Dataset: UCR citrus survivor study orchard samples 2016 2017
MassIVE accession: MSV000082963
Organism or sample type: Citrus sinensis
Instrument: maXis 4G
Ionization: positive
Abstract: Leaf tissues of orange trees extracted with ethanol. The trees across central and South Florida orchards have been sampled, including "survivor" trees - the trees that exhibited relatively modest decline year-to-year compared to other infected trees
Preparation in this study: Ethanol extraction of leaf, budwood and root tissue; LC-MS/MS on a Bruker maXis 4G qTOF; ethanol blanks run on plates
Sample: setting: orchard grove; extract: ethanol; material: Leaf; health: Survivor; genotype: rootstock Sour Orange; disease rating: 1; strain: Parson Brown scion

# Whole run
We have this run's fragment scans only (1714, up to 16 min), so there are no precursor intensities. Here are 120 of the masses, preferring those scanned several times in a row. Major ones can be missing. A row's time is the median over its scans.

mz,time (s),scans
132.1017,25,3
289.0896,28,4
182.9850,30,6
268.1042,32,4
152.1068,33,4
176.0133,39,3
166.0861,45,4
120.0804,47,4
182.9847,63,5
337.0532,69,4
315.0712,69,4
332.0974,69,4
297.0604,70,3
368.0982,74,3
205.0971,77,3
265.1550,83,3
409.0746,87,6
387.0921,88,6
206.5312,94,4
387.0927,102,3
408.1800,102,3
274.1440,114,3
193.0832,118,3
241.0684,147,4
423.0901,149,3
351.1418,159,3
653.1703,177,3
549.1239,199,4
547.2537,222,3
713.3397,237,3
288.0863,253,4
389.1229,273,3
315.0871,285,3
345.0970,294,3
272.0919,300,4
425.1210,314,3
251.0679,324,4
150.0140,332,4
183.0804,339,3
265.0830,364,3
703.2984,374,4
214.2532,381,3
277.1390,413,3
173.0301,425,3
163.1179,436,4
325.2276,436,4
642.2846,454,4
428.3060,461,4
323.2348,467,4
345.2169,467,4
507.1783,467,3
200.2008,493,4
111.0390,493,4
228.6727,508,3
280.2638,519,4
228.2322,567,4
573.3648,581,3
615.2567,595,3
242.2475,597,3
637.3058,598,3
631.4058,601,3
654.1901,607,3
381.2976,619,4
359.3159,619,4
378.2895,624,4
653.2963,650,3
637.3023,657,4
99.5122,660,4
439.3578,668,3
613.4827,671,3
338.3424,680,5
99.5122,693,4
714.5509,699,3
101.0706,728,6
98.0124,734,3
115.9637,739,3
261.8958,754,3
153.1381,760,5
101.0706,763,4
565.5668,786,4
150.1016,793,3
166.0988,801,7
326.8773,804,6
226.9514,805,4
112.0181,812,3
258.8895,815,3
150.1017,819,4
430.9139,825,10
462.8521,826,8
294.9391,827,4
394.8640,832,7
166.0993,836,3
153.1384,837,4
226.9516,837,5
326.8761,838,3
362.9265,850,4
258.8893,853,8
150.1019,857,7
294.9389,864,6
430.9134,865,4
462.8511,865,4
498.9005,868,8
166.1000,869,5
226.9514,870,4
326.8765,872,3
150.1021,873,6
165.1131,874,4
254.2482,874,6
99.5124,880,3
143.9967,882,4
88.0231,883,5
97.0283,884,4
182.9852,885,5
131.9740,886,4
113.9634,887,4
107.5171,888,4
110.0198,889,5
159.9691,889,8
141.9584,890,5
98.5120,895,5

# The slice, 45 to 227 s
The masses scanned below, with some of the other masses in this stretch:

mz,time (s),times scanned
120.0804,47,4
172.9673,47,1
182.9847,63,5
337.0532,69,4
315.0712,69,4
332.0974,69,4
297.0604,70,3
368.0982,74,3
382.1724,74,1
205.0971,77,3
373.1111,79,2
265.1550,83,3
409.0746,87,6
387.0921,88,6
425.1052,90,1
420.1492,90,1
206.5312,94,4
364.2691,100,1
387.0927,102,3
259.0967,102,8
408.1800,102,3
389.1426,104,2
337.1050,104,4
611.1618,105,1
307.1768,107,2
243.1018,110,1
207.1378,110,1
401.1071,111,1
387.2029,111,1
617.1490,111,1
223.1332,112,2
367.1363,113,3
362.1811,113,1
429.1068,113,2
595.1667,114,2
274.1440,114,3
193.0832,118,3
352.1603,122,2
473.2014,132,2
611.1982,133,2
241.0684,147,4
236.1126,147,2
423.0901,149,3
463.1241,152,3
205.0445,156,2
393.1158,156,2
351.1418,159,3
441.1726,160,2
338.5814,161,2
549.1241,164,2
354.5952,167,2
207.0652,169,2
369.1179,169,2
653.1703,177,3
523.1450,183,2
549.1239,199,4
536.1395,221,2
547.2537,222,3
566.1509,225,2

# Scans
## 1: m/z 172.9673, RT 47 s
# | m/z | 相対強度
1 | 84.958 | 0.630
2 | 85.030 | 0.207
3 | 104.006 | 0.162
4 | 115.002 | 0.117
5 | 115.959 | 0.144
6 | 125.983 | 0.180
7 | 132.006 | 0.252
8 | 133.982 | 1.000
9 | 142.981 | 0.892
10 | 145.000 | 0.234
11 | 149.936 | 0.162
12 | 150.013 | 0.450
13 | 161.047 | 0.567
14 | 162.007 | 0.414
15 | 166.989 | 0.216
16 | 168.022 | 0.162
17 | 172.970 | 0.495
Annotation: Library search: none. Formula: undetermined.

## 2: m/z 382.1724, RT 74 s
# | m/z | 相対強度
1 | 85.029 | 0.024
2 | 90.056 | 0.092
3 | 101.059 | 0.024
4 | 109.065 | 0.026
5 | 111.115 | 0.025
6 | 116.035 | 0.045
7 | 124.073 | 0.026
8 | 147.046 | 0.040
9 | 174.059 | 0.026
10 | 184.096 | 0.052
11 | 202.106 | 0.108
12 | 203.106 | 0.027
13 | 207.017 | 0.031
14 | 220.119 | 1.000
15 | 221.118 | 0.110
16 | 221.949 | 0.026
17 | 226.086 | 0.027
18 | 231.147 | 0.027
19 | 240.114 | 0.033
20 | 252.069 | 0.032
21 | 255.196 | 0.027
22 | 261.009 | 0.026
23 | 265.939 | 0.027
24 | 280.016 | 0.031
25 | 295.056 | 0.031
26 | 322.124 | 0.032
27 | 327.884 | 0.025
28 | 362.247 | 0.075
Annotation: Tentatively CC(C)(COC1OC(CO)C(O)C(O)C1O)C(O)C(=O)NCCC(=O)O or a related isomer (C15H27NO10, [M+H]+). Confidence 0.53.
Peak assignments:
  221.118 C13H17O3+
  220.119 C9H18NO5+ (loss of C6H10O5)
  202.106 C9H16NO4+ (loss of C6H12O6)
  184.096 C9H14NO3+ (loss of C6H14O7)
  116.035 C4H6NO3+
  90.056 C3H8NO2+
Chance of each structure for C15H27NO10 [M+H]+:
  CC(C)(COC1OC(CO)C(O)C(O)C1O)C(O)C(=O)NCCC(=O)O, p=22%
  none of these, p=78%

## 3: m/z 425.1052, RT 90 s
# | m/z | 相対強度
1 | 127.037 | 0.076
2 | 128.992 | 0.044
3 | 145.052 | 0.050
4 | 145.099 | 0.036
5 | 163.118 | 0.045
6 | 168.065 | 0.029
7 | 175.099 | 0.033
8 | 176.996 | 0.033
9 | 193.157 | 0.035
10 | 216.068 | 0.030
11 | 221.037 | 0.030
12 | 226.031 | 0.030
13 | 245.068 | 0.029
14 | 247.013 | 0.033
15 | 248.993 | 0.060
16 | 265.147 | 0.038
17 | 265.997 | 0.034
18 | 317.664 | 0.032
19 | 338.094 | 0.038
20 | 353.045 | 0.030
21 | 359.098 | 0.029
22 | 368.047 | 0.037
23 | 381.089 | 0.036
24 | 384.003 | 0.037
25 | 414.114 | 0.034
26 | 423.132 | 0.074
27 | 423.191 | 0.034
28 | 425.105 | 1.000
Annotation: Composition C17H22NaO11+; not identified further. This ion alone may not settle the call.

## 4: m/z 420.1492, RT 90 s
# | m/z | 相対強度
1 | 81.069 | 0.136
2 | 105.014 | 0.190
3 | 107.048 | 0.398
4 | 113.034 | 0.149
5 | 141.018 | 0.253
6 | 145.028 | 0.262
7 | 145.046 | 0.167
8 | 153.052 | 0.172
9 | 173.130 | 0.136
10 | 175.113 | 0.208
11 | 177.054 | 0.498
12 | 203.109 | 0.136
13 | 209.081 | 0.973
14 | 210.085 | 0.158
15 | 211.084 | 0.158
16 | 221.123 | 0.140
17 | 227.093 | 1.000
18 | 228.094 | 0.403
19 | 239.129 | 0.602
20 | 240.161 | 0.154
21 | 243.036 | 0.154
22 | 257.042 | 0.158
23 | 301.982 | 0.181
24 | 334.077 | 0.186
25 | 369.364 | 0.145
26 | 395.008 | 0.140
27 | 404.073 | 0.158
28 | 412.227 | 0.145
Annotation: Composition C17H26NO11+; not identified further. A better scan would help confirm this. Confidence 0.96.
Peak assignments:
  334.077 C12H16NO10+ (loss of C5H10O)
  257.042 C14H9O5+
  243.036 C6H11O10+ (loss of C11H15NO)
  240.161 C13H22NO3+ (loss of C4H4O8)
  239.129 C13H19O4+ (loss of C4H7NO7)
  209.081 C11H13O4+
  177.054 C10H9O3+
  175.113 C12H15O+
  145.028 C9H5O2+
  141.018 C6H5O4+
  107.048 C7H7O+
  81.069 C6H9+

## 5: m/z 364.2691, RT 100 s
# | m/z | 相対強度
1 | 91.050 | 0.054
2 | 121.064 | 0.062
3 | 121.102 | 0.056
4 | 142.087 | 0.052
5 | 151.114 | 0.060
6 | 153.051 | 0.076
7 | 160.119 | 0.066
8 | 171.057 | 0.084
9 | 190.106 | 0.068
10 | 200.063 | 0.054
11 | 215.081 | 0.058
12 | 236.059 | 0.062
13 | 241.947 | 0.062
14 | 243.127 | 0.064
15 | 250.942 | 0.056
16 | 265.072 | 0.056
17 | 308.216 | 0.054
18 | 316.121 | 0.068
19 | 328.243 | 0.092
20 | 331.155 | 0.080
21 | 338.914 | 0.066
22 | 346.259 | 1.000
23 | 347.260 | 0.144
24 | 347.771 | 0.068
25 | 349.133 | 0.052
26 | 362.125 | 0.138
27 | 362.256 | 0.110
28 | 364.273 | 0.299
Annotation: Tentative composition C18H38NO6+. Confidence 0.58.
Peak assignments:
  364.273 C18H38NO6+ precursor
  346.259 C18H36NO5+ (loss of H2O)
  190.106 C8H16NO4+ (loss of C10H22O2)
  142.087 C7H12NO2+
  121.102 C9H13+
  121.064 C8H9O+
Chance of each structure for C18H37NO6 [M+H]+:
  N-dodecyl-2,3,4,5,6-pentahydroxyhexanamide, CCCCCCCCCCCCNC(=O)C(O)C(O)C(O)C(O)CO, p=10%
  none of these, p=90%

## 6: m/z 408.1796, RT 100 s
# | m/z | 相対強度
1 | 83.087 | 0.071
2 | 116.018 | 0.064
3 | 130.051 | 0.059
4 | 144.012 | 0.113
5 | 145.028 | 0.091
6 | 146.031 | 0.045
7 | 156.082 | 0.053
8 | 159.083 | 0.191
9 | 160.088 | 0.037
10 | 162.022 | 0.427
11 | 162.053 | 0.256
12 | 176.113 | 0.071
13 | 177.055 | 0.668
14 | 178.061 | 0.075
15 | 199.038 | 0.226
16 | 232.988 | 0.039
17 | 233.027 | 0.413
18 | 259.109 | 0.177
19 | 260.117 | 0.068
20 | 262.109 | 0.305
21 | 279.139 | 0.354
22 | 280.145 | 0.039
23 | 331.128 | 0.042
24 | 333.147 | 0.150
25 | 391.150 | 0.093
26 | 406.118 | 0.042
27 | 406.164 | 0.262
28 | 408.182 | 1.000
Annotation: Tentatively CCCC(CCO)SCC(NC(=O)CCC(N)C(=O)O)C(=O)NCC(=O)O or a related isomer (C16H29N3O7S, [M+H]+). Confidence 0.51.
Peak assignments:
  408.182 C16H30N3O7S+ precursor
  391.150 C16H27N2O7S+ (loss of NH3)
  333.147 C14H25N2O5S+ (loss of C2H5NO2)
  177.055 C10H9O3+
  162.022 C5H8NO3S+
  159.083 C8H15OS+
  145.028 C9H5O2+
  130.051 C5H8NO3+
Chance of each structure for C16H29N3O7S [M+H]+:
  CCCC(CCO)SCC(NC(=O)CCC(N)C(=O)O)C(=O)NCC(=O)O, p=23%
  none of these, p=77%

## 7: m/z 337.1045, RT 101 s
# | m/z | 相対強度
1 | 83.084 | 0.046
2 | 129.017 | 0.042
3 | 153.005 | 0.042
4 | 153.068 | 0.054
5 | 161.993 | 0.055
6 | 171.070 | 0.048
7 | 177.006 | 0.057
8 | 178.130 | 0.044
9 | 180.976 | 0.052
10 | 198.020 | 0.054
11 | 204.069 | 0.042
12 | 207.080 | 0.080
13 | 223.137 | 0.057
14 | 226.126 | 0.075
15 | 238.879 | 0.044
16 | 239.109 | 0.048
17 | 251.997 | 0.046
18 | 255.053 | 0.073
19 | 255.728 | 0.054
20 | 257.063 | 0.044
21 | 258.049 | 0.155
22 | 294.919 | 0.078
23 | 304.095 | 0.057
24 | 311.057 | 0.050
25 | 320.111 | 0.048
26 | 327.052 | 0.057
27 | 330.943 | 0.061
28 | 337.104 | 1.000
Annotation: Tentative composition C18H18NaO5+. A better scan would help confirm this.

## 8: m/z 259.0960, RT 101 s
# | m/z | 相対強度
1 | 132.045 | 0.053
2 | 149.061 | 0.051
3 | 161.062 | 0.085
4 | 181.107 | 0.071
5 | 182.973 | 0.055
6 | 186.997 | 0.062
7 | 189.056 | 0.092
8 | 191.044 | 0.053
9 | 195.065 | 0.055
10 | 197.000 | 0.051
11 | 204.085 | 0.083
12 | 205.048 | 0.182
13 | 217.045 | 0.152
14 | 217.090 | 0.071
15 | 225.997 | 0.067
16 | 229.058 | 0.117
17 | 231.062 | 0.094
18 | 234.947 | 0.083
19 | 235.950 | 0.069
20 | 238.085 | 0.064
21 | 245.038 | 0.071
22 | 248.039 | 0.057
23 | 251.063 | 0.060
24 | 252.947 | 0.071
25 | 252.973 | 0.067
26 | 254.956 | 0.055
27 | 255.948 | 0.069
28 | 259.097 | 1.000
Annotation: Tentative composition C15H15O4+.

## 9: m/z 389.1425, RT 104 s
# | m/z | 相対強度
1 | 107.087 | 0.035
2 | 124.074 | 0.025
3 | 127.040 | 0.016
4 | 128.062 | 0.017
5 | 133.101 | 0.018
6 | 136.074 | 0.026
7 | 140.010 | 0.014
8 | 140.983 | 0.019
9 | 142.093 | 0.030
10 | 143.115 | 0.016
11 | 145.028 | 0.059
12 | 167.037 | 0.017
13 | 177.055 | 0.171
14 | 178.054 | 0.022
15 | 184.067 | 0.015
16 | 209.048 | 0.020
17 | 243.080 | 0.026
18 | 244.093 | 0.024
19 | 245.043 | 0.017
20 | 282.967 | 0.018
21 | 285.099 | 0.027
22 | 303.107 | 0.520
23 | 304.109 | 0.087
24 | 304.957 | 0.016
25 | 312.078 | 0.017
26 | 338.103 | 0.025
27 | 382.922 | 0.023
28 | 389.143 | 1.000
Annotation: Likely formula C15H26O10 ([M+Na]+, ion C15H26NaO10+). Confidence 0.77.
Peak assignments:
  389.143 C15H26NaO10+ precursor
  285.099 C13H17O7+
  177.055 C10H9O3+
  145.028 C9H5O2+
  107.087 C8H11+

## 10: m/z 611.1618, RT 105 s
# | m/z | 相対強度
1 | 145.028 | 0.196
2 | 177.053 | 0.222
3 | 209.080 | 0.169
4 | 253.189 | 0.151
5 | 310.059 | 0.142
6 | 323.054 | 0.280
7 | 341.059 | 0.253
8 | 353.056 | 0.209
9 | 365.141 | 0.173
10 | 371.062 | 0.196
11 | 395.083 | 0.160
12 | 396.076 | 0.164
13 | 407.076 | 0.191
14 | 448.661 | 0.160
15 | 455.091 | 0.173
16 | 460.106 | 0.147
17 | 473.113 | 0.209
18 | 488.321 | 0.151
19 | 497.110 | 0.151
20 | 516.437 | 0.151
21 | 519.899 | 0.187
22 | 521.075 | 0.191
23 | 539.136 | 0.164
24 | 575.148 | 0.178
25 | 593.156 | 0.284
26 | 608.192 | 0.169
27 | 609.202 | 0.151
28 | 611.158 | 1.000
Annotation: Tentative composition C27H31O16+.

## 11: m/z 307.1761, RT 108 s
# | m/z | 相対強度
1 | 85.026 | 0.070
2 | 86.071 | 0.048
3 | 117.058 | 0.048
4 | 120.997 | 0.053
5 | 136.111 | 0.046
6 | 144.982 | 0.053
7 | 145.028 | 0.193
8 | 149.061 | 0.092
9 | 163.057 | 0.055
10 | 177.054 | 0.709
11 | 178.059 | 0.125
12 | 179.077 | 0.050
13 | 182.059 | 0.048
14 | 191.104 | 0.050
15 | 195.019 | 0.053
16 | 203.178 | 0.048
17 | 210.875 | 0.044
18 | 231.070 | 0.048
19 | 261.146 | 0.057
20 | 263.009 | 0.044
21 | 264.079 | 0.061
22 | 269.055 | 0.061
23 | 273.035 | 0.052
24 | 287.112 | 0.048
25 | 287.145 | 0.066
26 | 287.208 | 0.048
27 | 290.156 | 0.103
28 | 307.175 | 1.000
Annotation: Likely formula C15H22N4O3 ([M+H]+, ion C15H23N4O3+). Confidence 0.83.
Peak assignments:
  307.175 C15H23N4O3+ precursor
  182.059 C12H8NO+
  177.054 C10H9O3+ (loss of C5H14N4)
  145.028 C9H5O2+ (loss of C6H18N4O)
  136.111 C9H14N+ (loss of C6H9N3O3)
  86.071 C3H8N3+
Chance of each structure for C15H22N4O3 [M+H]+:
  Feruloyl agmatine, COc1cc(C=CC(=O)NCCCCNC(=N)N)ccc1O, p=18%
  none of these, p=82%

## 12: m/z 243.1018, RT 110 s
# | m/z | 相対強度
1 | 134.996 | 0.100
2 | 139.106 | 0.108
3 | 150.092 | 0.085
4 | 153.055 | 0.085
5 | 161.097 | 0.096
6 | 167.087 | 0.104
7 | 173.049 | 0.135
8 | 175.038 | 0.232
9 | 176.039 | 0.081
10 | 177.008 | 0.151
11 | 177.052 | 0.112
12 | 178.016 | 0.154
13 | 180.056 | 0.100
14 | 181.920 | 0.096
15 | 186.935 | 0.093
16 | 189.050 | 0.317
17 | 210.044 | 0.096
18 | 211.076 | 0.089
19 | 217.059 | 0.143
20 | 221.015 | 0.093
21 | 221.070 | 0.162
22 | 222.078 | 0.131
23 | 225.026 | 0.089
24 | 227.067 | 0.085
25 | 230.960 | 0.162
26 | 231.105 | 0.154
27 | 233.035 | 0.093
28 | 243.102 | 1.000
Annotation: Composition C15H15O3+; not identified further. A better scan would help confirm this. Some main peaks are unassigned, so the spectrum may be mixed.

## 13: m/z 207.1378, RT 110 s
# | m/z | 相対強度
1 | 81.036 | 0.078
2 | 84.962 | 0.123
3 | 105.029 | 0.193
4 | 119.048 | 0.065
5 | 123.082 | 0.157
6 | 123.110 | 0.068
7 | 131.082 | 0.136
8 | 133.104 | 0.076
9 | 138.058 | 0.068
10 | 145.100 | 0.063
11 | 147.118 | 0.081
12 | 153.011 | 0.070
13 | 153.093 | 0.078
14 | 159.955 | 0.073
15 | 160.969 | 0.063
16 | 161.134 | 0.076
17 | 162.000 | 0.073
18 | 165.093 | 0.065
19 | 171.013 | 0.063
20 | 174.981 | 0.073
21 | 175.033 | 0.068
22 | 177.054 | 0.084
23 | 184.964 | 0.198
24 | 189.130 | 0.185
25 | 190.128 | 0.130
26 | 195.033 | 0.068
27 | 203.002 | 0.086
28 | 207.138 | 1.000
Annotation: Tentative composition C13H19O2+.

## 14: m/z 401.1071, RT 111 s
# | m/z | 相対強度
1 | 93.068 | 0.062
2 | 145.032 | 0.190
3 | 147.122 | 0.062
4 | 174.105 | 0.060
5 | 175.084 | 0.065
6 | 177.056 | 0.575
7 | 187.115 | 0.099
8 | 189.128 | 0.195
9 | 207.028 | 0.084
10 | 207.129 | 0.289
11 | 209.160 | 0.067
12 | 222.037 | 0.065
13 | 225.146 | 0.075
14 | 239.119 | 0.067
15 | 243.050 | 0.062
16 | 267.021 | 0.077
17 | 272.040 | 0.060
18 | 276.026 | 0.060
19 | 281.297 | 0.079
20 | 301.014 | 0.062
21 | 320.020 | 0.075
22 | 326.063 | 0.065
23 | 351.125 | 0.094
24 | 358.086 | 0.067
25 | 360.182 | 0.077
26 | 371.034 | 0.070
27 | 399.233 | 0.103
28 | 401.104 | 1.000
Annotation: Tentative composition C17H21O11+. A better scan would help confirm this.

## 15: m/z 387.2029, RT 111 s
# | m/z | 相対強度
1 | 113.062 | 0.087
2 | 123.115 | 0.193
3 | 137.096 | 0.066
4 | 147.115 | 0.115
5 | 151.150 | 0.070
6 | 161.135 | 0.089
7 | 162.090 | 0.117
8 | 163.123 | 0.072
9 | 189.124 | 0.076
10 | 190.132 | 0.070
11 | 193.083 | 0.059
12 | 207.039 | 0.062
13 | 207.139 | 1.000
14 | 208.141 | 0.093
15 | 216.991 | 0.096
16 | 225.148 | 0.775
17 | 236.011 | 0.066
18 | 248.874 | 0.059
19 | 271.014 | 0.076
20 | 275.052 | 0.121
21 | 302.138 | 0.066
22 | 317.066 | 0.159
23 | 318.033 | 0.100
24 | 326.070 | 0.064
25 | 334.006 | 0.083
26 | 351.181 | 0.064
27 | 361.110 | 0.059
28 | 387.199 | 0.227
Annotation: Likely formula C19H30O8 ([M+H]+, ion C19H31O8+). A better scan would help confirm this. Confidence 0.77.
Peak assignments:
  387.199 C19H31O8+ precursor
  351.181 C19H27O6+ (loss of 2 H2O)
  225.148 C13H21O3+ (loss of C6H10O5)
  207.139 C13H19O2+ (loss of C6H12O6)
  137.096 C9H13O+

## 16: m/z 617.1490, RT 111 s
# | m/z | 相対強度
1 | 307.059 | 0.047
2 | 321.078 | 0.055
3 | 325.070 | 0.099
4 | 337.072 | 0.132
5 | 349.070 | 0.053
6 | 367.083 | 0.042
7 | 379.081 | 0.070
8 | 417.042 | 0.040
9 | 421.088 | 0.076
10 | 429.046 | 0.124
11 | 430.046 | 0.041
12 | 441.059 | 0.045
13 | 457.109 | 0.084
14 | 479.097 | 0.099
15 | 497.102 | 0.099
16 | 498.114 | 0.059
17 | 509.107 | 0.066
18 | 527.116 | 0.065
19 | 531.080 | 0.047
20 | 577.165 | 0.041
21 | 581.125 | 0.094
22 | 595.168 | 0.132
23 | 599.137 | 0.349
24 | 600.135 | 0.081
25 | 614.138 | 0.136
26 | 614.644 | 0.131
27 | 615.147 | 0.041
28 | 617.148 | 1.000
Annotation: Tentatively Vicenin 2, O=c1cc(-c2ccc(O)cc2)oc2c(C3OC(CO)C(O)C(O)C3O)c(O)c(C3OC(CO)C(O)C(O)C3O)c(O)c12 or a related isomer (C27H30O15, [M+Na]+). Confidence 0.55.
Peak assignments:
  617.148 C27H30NaO15+ precursor
  599.137 C27H28NaO14+ (loss of H2O)
  497.102 C23H22NaO11+ (loss of C4H8O4)
  429.046 C20H13O11+
  421.088 C21H18NaO8+ (loss of C6H12O7)
Chance of each structure for C27H30O15 [M+Na]+:
  Vicenin 2, O=c1cc(-c2ccc(O)cc2)oc2c(C3OC(CO)C(O)C(O)C3O)c(O)c(C3OC(CO)C(O)C(O)C3O)c(O)c12, p=34%
  none of these, p=66%

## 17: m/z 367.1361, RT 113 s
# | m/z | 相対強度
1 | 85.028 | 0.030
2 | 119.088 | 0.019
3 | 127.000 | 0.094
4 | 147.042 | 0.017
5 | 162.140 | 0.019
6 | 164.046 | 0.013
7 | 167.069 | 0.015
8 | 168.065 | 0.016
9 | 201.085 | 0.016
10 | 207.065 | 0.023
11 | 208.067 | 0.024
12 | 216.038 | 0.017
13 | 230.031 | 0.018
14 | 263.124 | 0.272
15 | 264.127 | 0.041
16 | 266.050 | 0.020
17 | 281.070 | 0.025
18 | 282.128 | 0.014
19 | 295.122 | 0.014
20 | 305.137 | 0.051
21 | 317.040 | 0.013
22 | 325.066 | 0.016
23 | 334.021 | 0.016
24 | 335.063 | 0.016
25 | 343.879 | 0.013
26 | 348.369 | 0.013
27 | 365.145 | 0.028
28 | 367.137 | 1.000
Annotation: Tentative composition C16H24NaO8+. A better scan would help confirm this. Confidence 0.82.
Peak assignments:
  367.137 C16H24NaO8+ precursor
  305.137 C15H22NaO5+ (loss of CH2O3)
  263.124 C13H20NaO4+ (loss of C3H4O4)
  207.065 C11H11O4+
  167.069 C9H11O3+
  147.042 C7H8NaO2+
  127.000 C3H4NaO4+
  85.028 C4H5O2+

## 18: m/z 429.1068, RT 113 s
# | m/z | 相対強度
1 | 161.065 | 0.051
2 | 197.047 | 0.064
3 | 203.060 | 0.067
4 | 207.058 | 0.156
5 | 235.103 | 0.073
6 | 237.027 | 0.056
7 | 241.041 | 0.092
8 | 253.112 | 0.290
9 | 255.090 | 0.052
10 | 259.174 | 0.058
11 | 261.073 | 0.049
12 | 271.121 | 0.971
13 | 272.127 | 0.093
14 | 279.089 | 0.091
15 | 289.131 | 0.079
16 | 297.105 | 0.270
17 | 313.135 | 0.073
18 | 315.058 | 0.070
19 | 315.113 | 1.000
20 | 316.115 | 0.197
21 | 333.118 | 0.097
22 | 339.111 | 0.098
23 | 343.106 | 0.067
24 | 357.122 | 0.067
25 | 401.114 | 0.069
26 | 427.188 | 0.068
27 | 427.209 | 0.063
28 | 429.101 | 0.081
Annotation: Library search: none. Formula candidates: C16H21N4O8S+ 0.09.

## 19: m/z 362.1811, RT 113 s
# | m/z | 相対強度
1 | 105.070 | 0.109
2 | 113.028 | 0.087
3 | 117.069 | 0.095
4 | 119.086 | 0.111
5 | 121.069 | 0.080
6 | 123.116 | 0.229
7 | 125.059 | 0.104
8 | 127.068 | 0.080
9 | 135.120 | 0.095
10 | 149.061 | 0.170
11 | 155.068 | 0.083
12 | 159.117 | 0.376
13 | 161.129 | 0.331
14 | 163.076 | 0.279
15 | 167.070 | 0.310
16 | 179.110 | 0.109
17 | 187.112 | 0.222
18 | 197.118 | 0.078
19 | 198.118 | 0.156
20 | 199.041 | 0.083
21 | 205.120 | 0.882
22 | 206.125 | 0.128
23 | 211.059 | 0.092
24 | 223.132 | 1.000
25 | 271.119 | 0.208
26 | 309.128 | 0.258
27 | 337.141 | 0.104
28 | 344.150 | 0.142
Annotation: Likely formula C16H24O8 ([M+NH4]+, ion C16H28NO8+). Confidence 0.83.
Peak assignments:
  271.119 C13H19O6+ (loss of C3H9NO2)
  223.132 C13H19O3+ (loss of C3H9NO5)
  205.120 C13H17O2+
  197.118 C11H17O3+ (loss of C5H11NO5)
  187.112 C13H15O+
  167.070 C9H11O3+ (loss of C7H17NO5)
  163.076 C10H11O2+
  159.117 C12H15+
  125.059 C7H9O2+
  123.116 C9H15+
  119.086 C9H11+
  117.069 C9H9+
  105.070 C8H9+

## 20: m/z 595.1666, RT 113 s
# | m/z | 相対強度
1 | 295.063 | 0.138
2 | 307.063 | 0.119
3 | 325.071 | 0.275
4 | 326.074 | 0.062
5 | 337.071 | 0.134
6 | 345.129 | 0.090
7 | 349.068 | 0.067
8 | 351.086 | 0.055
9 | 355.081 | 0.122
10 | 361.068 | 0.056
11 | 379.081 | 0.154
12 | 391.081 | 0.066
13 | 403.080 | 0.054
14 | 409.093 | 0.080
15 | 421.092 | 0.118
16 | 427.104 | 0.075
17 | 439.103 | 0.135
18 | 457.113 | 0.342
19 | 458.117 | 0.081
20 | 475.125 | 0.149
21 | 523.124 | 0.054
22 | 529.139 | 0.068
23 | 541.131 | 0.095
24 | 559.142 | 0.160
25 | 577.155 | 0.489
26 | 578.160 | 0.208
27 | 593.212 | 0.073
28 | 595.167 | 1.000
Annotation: Appears at about the same time as scan 16, and the two masses fit one molecule, C27H30O15, as [M+Na]+ there and [M+H]+ here. Level 2: Vicenin 2 | C27H30O15 | [M+H]+ | O=c1cc(-c2ccc(O)cc2)oc2c(C3OC(CO)C(O)C(O)C3O)c(O)c(C3OC(CO)C(O)C(O)C3O)c(O)c12.
Peak assignments:
  595.167 C27H31O15+ precursor
  577.155 C27H29O14+ (loss of H2O)
  559.142 C27H27O13+ (loss of 2 H2O)
  541.131 C27H25O12+ (loss of 3 H2O)
  523.124 C27H23O11+
  475.125 C23H23O11+ (loss of C4H8O4)
  457.113 C23H21O10+ (loss of C4H10O5)
  355.081 C19H15O7+
  351.086 C20H15O6+
  337.071 C19H13O6+
  325.071 C18H13O6+
  307.063 C11H15O10+
  295.063 C10H15O10+

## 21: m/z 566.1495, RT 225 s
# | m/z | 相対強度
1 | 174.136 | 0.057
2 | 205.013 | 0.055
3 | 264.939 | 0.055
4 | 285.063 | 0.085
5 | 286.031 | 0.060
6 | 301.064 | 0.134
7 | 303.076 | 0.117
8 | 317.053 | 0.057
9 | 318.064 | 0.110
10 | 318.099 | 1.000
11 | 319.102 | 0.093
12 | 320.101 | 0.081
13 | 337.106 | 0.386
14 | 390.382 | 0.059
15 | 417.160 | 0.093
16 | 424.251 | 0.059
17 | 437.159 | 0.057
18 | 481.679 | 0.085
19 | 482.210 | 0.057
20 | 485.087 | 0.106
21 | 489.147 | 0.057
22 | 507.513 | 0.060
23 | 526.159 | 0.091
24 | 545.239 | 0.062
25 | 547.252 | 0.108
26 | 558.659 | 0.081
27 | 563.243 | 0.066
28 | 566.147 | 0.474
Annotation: Tentative composition C25H28NO14+. A better scan would help confirm this. Confidence 0.69.
Peak assignments:
  566.147 C25H28NO14+ precursor
  337.106 C20H17O5+
  318.099 C16H16NO6+
  318.064 C8H16NO12+

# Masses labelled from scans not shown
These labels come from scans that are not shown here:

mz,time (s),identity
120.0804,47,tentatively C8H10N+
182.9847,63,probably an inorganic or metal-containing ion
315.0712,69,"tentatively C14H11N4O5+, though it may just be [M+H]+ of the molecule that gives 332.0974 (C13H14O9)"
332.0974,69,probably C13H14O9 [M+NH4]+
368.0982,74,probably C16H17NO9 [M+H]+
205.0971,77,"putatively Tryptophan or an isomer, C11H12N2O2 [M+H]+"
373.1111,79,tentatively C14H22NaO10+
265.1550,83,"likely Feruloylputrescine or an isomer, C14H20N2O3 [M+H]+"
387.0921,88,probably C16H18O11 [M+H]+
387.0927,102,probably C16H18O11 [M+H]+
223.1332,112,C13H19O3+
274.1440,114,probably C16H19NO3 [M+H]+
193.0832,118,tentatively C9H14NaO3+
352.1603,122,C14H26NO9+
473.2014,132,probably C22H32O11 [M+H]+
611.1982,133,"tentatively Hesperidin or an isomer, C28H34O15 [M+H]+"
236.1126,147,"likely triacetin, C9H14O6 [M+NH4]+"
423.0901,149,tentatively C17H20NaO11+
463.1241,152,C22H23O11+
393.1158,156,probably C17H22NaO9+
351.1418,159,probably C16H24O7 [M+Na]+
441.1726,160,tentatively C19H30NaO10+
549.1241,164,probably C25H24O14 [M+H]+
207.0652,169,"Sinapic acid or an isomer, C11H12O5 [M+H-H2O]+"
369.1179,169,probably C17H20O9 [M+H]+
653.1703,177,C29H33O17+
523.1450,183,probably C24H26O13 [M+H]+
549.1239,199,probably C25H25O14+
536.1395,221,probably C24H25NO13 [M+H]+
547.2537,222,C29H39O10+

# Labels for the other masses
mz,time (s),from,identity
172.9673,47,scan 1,unassigned
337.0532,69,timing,probably [M+Na]+ of the molecule that gives 332.0974 (C13H14O9)
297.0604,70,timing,probably [M+H-H2O]+ of the molecule that gives 332.0974 (C13H14O9)
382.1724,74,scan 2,"tentatively CC(C)(COC1OC(CO)C(O)C(O)C1O)C(O)C(=O)NCCC(=O)O or an isomer, C15H27NO10 [M+H]+"
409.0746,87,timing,probably [M+Na]+ of the molecule that gives 387.0921 (C16H18O11)
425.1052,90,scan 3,probably C17H22NaO11+
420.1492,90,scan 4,probably C17H26NO11+
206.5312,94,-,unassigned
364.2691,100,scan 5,tentatively C18H38NO6+
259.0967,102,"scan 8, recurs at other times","tentatively C15H15O4+ (perhaps background, or a peak's tail)"
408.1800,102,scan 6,"tentatively CCCC(CCO)SCC(NC(=O)CCC(N)C(=O)O)C(=O)NCC(=O)O or an isomer, C16H29N3O7S [M+H]+"
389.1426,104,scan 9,probably C15H26O10 [M+Na]+
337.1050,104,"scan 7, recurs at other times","tentatively C18H18NaO5+ (perhaps background, or a peak's tail)"
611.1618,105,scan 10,tentatively C27H31O16+
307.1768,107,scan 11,probably C15H22N4O3 [M+H]+
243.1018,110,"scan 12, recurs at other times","probably C15H15O3+ (the spectrum may be mixed) (perhaps background, or a peak's tail)"
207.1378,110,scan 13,tentatively C13H19O2+
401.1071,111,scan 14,tentatively C17H21O11+
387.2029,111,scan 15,probably C19H30O8 [M+H]+
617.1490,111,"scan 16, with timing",probably [M+Na]+ of the molecule that gives 595.1667 (putatively Vicenin 2)
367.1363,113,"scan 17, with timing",probably [M+Na]+ of the molecule that gives 362.1811 (C16H24O8)
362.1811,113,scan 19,probably C16H24O8 [M+NH4]+
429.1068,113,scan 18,unassigned
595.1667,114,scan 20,"putatively Vicenin 2, C27H30O15 [M+H]+"
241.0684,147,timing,probably [M+Na]+ of the molecule that gives 236.1126 (likely triacetin)
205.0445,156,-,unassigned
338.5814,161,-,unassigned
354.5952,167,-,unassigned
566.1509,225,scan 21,tentatively C25H28NO14+

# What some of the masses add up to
- At 69 s, 3 masses probably come from one molecule, C13H14O9: 332.0974 [M+NH4]+, 337.0532 [M+Na]+ and 297.0604 [M+H-H2O]+.
- At 88 s, 2 masses probably come from one molecule, C16H18O11: 387.0921 [M+H]+ and 409.0746 [M+Na]+.
- At 113 s, 2 masses probably come from one molecule, C16H24O8: 362.1811 [M+NH4]+ and 367.1363 [M+Na]+.
- At 114 s, 2 masses probably come from one molecule, putatively Vicenin 2 (C27H30O15): 595.1667 [M+H]+ and 617.1490 [M+Na]+.
- At 147 s, 2 masses probably come from one molecule, likely triacetin (C9H14O6): 236.1126 [M+NH4]+ and 241.0684 [M+Na]+.